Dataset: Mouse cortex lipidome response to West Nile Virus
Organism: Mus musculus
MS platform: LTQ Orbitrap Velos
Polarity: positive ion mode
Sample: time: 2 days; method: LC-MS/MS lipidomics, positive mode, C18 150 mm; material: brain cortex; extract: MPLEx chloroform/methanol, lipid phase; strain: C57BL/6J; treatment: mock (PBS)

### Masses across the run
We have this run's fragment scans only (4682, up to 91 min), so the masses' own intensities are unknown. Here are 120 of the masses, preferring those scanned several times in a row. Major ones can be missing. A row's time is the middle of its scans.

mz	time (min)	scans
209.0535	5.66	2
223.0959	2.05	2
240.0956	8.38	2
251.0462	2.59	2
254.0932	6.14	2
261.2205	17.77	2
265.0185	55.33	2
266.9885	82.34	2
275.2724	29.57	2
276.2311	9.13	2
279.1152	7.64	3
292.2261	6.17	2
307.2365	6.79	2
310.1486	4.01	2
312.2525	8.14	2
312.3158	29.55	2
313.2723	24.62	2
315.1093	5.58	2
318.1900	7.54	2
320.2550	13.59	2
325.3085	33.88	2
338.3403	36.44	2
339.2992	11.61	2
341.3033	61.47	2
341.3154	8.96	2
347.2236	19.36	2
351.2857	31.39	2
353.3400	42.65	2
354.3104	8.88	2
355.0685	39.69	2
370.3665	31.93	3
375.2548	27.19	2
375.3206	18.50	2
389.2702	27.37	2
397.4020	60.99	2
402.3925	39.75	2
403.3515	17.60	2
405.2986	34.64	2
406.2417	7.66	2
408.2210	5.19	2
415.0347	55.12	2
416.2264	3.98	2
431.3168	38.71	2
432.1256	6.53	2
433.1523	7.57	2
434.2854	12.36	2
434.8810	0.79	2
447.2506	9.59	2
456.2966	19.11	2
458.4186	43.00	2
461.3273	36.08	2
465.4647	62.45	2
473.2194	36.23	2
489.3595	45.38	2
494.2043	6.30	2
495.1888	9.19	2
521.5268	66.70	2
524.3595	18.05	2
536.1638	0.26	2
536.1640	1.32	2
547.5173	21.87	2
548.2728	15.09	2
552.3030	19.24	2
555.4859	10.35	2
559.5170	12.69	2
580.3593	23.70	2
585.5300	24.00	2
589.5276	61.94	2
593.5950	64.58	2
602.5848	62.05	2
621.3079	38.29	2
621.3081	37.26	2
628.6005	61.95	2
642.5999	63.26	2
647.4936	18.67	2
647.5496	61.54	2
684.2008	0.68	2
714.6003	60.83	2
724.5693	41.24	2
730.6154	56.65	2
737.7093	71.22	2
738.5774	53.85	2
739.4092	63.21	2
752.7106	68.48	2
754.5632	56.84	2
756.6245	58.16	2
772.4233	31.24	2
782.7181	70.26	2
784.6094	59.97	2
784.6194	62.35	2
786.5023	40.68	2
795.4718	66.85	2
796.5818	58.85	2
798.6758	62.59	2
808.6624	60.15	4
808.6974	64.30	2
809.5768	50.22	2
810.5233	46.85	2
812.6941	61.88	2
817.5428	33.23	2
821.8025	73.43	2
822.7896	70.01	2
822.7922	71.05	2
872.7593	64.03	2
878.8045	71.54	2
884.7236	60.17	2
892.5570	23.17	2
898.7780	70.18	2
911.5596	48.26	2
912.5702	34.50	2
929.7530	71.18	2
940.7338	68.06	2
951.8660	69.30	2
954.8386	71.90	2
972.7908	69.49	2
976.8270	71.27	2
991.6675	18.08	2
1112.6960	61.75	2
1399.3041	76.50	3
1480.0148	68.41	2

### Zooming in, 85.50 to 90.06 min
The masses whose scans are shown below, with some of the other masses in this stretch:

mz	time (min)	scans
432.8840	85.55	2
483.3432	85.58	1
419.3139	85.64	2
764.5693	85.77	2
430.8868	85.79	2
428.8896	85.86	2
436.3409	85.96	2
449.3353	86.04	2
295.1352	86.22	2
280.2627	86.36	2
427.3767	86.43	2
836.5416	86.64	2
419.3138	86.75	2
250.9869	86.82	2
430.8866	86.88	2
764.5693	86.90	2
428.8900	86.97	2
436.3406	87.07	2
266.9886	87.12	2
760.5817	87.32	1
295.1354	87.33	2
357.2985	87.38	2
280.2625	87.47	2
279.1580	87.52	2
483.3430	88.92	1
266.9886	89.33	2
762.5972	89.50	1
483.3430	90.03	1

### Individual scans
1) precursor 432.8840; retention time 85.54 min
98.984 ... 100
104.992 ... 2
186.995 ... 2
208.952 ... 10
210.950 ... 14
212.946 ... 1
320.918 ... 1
Reads as inorganic or metal-containing ion. (p = 0.80)

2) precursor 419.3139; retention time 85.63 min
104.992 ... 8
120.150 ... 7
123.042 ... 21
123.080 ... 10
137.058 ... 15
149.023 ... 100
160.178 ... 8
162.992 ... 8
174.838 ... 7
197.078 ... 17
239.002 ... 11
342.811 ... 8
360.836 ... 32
C26H43O4+; most likely C26H42O4 as [M+H]+. No structure assigned. (p = 0.86). Class: Benzene and substituted derivatives.
Assigned peaks:
123.080 C8H11O+
149.023 C8H5O3+

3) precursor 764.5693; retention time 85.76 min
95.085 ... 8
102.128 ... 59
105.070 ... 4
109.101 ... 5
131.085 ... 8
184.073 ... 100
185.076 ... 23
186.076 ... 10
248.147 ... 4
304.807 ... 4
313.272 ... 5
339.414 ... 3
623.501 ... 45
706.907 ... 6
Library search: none. Formula: undetermined. Fragments with one fitting formula: 131.085 C10H11+, 102.128 C6H16N+, 95.085 C7H11+.

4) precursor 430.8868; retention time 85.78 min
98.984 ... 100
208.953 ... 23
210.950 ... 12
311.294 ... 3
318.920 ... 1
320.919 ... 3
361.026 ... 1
Reads as inorganic or metal-containing ion. (p = 0.80)

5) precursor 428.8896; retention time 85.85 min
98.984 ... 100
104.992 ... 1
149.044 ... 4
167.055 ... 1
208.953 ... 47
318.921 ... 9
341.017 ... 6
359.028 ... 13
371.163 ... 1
[M+H]+ of C9H15Cl6O4P; probably Tris(1,3-dichloro-2-propyl) phosphate, O=P(OC(CCl)CCl)(OC(CCl)CCl)OC(CCl)CCl or a near isomer. (p = 0.77). Class: Organic phosphoric acids and derivatives.
Candidates for C9H15Cl6O4P [M+H]+, with the chance of each:
Tris(1,3-dichloro-2-propyl) phosphate, O=P(OC(CCl)CCl)(OC(CCl)CCl)OC(CCl)CCl: 0.49
not listed: 0.51
Assigned peaks:
208.953 C3H8Cl2O4P+

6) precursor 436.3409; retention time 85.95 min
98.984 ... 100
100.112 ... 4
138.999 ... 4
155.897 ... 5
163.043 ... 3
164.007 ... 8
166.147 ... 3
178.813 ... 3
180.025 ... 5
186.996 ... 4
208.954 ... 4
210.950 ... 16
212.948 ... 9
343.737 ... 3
Best ion formula, uncertain: C26H46NO4+. This scan alone may not settle the call. Some main peaks are unassigned, so the spectrum may be mixed.

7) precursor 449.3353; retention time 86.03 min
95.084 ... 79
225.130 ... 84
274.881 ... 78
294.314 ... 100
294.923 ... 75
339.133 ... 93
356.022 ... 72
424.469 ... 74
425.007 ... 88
Best ion formula, uncertain: C26H45N2O4+.

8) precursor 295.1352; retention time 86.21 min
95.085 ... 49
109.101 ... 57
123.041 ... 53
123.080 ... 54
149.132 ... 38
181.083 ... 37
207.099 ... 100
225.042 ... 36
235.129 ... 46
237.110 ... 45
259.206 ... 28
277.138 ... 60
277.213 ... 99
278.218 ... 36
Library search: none. Formula: undetermined. Fragments with one fitting formula: 149.132 C11H17+, 109.101 C8H13+, 95.085 C7H11+.

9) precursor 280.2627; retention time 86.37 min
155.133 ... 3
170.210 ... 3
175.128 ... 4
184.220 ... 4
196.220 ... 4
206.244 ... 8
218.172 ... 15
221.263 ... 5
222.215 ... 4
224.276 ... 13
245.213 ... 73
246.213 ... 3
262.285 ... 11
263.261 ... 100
Best ion formula, uncertain: C18H34NO+.

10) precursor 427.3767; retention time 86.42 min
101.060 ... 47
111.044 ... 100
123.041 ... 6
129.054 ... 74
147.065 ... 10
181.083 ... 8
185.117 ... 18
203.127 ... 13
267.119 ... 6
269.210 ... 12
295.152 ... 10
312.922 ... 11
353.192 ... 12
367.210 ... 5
C26H51O4+; most likely C26H50O4 as [M+H]+. No structure assigned. (p = 0.95). Class: Fatty Acyls.
Candidates for C26H50O4 [M+H]+, with the chance of each:
bis(8-methylnonyl) hexanedioate, CC(C)CCCCCCCOC(=O)CCCCC(=O)OCCCCCCCC(C)C: 0.21
didecyl hexanedioate, CCCCCCCCCCOC(=O)CCCCC(=O)OCCCCCCCCCC: 0.08
bis(5-methyl-2-propan-2-ylhexyl) hexanedioate, CC(C)CCC(COC(=O)CCCCC(=O)OCC(CCC(C)C)C(C)C)C(C)C: 0.03
not listed: 0.68
Assigned peaks:
101.060 C5H9O2+
111.044 C6H7O2+
129.054 C6H9O3+
147.065 C6H11O4+
185.117 C10H17O3+
203.127 C10H19O4+
269.210 C16H29O3+

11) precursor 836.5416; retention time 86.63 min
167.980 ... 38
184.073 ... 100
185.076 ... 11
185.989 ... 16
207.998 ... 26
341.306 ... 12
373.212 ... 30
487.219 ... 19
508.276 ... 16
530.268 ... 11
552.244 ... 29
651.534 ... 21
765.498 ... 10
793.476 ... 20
Best ion formula, uncertain: C46H79NO10P+.

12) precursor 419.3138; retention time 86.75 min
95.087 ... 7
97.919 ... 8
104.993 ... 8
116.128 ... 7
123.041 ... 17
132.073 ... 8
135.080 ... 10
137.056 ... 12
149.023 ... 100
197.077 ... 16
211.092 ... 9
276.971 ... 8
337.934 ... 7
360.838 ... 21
C26H43O4+; most likely C26H42O4 as [M+H]+. No structure assigned. (p = 0.85). Class: Benzene and substituted derivatives.
Assigned peaks:
135.080 C9H11O+
149.023 C8H5O3+

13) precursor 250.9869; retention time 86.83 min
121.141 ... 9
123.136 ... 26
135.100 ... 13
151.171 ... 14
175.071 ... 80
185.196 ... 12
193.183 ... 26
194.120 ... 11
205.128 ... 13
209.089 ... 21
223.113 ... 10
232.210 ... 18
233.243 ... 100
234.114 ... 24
Reads as inorganic or metal-containing ion. This scan alone may not settle the call. (p = 0.78)

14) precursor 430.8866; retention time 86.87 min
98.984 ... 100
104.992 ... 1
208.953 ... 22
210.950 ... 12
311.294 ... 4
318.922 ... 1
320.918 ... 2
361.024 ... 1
Reads as inorganic or metal-containing ion. (p = 0.80)

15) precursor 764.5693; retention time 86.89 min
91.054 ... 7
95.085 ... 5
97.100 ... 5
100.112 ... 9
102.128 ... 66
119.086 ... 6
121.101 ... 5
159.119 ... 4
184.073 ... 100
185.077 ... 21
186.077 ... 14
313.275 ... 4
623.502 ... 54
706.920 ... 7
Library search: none. Formula: undetermined. Fragments with one fitting formula: 121.101 C9H13+, 119.086 C9H11+, 102.128 C6H16N+, 100.112 C6H14N+, 95.085 C7H11+, 91.054 C7H7+.

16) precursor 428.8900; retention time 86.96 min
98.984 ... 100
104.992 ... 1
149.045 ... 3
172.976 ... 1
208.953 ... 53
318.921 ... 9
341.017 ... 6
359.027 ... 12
[M+H]+ of C9H15Cl6O4P; probably Tris(1,3-dichloro-2-propyl) phosphate, O=P(OC(CCl)CCl)(OC(CCl)CCl)OC(CCl)CCl or a near isomer. (p = 0.77). Class: Organic phosphoric acids and derivatives.
Candidates for C9H15Cl6O4P [M+H]+, with the chance of each:
Tris(1,3-dichloro-2-propyl) phosphate, O=P(OC(CCl)CCl)(OC(CCl)CCl)OC(CCl)CCl: 0.49
not listed: 0.51
Assigned peaks:
208.953 C3H8Cl2O4P+

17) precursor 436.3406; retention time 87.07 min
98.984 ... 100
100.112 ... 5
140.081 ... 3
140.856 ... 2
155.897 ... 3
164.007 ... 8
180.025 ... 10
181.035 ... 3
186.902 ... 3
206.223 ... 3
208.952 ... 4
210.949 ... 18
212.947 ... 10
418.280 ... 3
Best ion formula, uncertain: C26H46NO4+. This scan alone may not settle the call. Some main peaks are unassigned, so the spectrum may be mixed.

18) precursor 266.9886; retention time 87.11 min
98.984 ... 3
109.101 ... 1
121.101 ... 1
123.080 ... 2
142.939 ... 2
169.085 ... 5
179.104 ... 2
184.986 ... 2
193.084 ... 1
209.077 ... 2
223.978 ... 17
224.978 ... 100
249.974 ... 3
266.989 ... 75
Reads as inorganic or metal-containing ion. (p = 0.80)

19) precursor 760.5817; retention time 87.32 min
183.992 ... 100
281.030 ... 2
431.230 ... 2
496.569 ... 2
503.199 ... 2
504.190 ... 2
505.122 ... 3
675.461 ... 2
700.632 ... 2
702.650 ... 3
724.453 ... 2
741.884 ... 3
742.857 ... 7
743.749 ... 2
Composition C42H83NO8P+; not identified further. (p = 0.92). Class: Glycerophospholipids.
Assigned peaks:
183.992 C7H5O4P+•

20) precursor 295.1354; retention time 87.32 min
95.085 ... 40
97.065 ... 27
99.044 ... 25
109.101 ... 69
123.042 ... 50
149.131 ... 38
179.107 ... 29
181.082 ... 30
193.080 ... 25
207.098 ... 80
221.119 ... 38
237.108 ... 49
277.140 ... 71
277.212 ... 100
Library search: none. Formula: undetermined. Fragments with one fitting formula: 109.101 C8H13+, 99.044 C5H7O2+, 97.065 C6H9O+, 95.085 C7H11+.

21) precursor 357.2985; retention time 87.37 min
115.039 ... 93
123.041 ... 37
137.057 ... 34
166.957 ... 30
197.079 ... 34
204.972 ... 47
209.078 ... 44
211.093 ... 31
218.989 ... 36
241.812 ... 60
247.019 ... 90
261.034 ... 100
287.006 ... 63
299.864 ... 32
C21H41O4+; most likely C21H40O4 as [M+H]+. No structure assigned. Some main peaks are unassigned, so the spectrum may be mixed.

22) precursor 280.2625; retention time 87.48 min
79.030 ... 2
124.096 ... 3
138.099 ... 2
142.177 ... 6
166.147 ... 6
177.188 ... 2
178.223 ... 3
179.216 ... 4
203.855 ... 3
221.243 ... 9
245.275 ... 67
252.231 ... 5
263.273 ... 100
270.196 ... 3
Composition C18H34NO+; not identified further. This scan alone may not settle the call. Some main peaks are unassigned, so the spectrum may be mixed.

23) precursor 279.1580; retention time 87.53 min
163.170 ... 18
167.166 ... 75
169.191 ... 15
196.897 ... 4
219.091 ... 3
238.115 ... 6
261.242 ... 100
Composition C16H23O4+; not identified further. This scan alone may not settle the call. Some main peaks are unassigned, so the spectrum may be mixed.

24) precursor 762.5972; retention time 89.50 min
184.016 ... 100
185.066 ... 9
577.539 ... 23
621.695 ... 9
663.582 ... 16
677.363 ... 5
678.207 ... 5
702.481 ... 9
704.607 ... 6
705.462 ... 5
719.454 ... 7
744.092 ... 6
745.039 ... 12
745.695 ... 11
Best ion formula, uncertain: C42H85NO8P+. (p = 0.79). Class: Glycerophospholipids.
Assigned peaks:
184.016 C7H7NO3P+

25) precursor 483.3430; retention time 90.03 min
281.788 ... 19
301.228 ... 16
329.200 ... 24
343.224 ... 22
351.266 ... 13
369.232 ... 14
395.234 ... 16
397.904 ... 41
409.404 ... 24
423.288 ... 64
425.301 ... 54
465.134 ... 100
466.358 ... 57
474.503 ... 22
Best ion formula, uncertain: C29H48NaO4+. This scan alone may not settle the call.

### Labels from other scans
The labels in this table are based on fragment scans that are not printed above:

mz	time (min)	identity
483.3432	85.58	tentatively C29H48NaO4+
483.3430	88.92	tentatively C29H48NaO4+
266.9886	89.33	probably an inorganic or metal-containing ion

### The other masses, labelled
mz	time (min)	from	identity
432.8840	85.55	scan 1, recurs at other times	probably an inorganic or metal-containing ion (perhaps background, or a peak's tail)
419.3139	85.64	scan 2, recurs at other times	probably C26H42O4 [M+H]+ (perhaps background, or a peak's tail)
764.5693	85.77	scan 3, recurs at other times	no label (perhaps background, or a peak's tail)
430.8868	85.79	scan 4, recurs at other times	probably an inorganic or metal-containing ion (perhaps background, or a peak's tail)
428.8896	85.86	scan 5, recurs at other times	likely Tris(1,3-dichloro-2-propyl) phosphate or an isomer, C9H15Cl6O4P [M+H]+, usually a lab contaminant (perhaps background, or a peak's tail)
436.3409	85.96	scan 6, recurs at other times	tentatively C26H46NO4+ (the spectrum may be mixed) (perhaps background, or a peak's tail)
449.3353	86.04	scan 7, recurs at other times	tentatively C26H45N2O4+ (perhaps background, or a peak's tail)
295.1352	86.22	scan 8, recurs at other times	no label (perhaps background, or a peak's tail)
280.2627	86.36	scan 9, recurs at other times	tentatively C18H34NO+ (perhaps background, or a peak's tail)
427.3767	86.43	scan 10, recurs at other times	probably C26H50O4 [M+H]+ (perhaps background, or a peak's tail)
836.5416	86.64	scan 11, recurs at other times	tentatively C46H79NO10P+ (perhaps background, or a peak's tail)
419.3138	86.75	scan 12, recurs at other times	probably C26H42O4 [M+H]+ (perhaps background, or a peak's tail)
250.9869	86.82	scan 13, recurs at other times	probably an inorganic or metal-containing ion (perhaps background, or a peak's tail)
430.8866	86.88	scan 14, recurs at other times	probably an inorganic or metal-containing ion (perhaps background, or a peak's tail)
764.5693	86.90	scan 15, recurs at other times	no label (perhaps background, or a peak's tail)
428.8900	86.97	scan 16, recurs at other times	likely Tris(1,3-dichloro-2-propyl) phosphate or an isomer, C9H15Cl6O4P [M+H]+, usually a lab contaminant (perhaps background, or a peak's tail)
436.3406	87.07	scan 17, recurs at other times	tentatively C26H46NO4+ (the spectrum may be mixed) (perhaps background, or a peak's tail)
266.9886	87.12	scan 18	probably an inorganic or metal-containing ion
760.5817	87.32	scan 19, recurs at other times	C42H83NO8P+ (perhaps background, or a peak's tail)
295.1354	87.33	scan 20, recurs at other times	no label (perhaps background, or a peak's tail)
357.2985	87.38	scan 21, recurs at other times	probably C21H40O4 [M+H]+ (the spectrum may be mixed) (perhaps background, or a peak's tail)
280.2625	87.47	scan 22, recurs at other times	probably C18H34NO+ (the spectrum may be mixed) (perhaps background, or a peak's tail)
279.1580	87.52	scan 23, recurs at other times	probably C16H23O4+ (the spectrum may be mixed) (perhaps background, or a peak's tail)
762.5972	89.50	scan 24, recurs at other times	tentatively C42H85NO8P+ (perhaps background, or a peak's tail)
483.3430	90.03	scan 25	tentatively C29H48NaO4+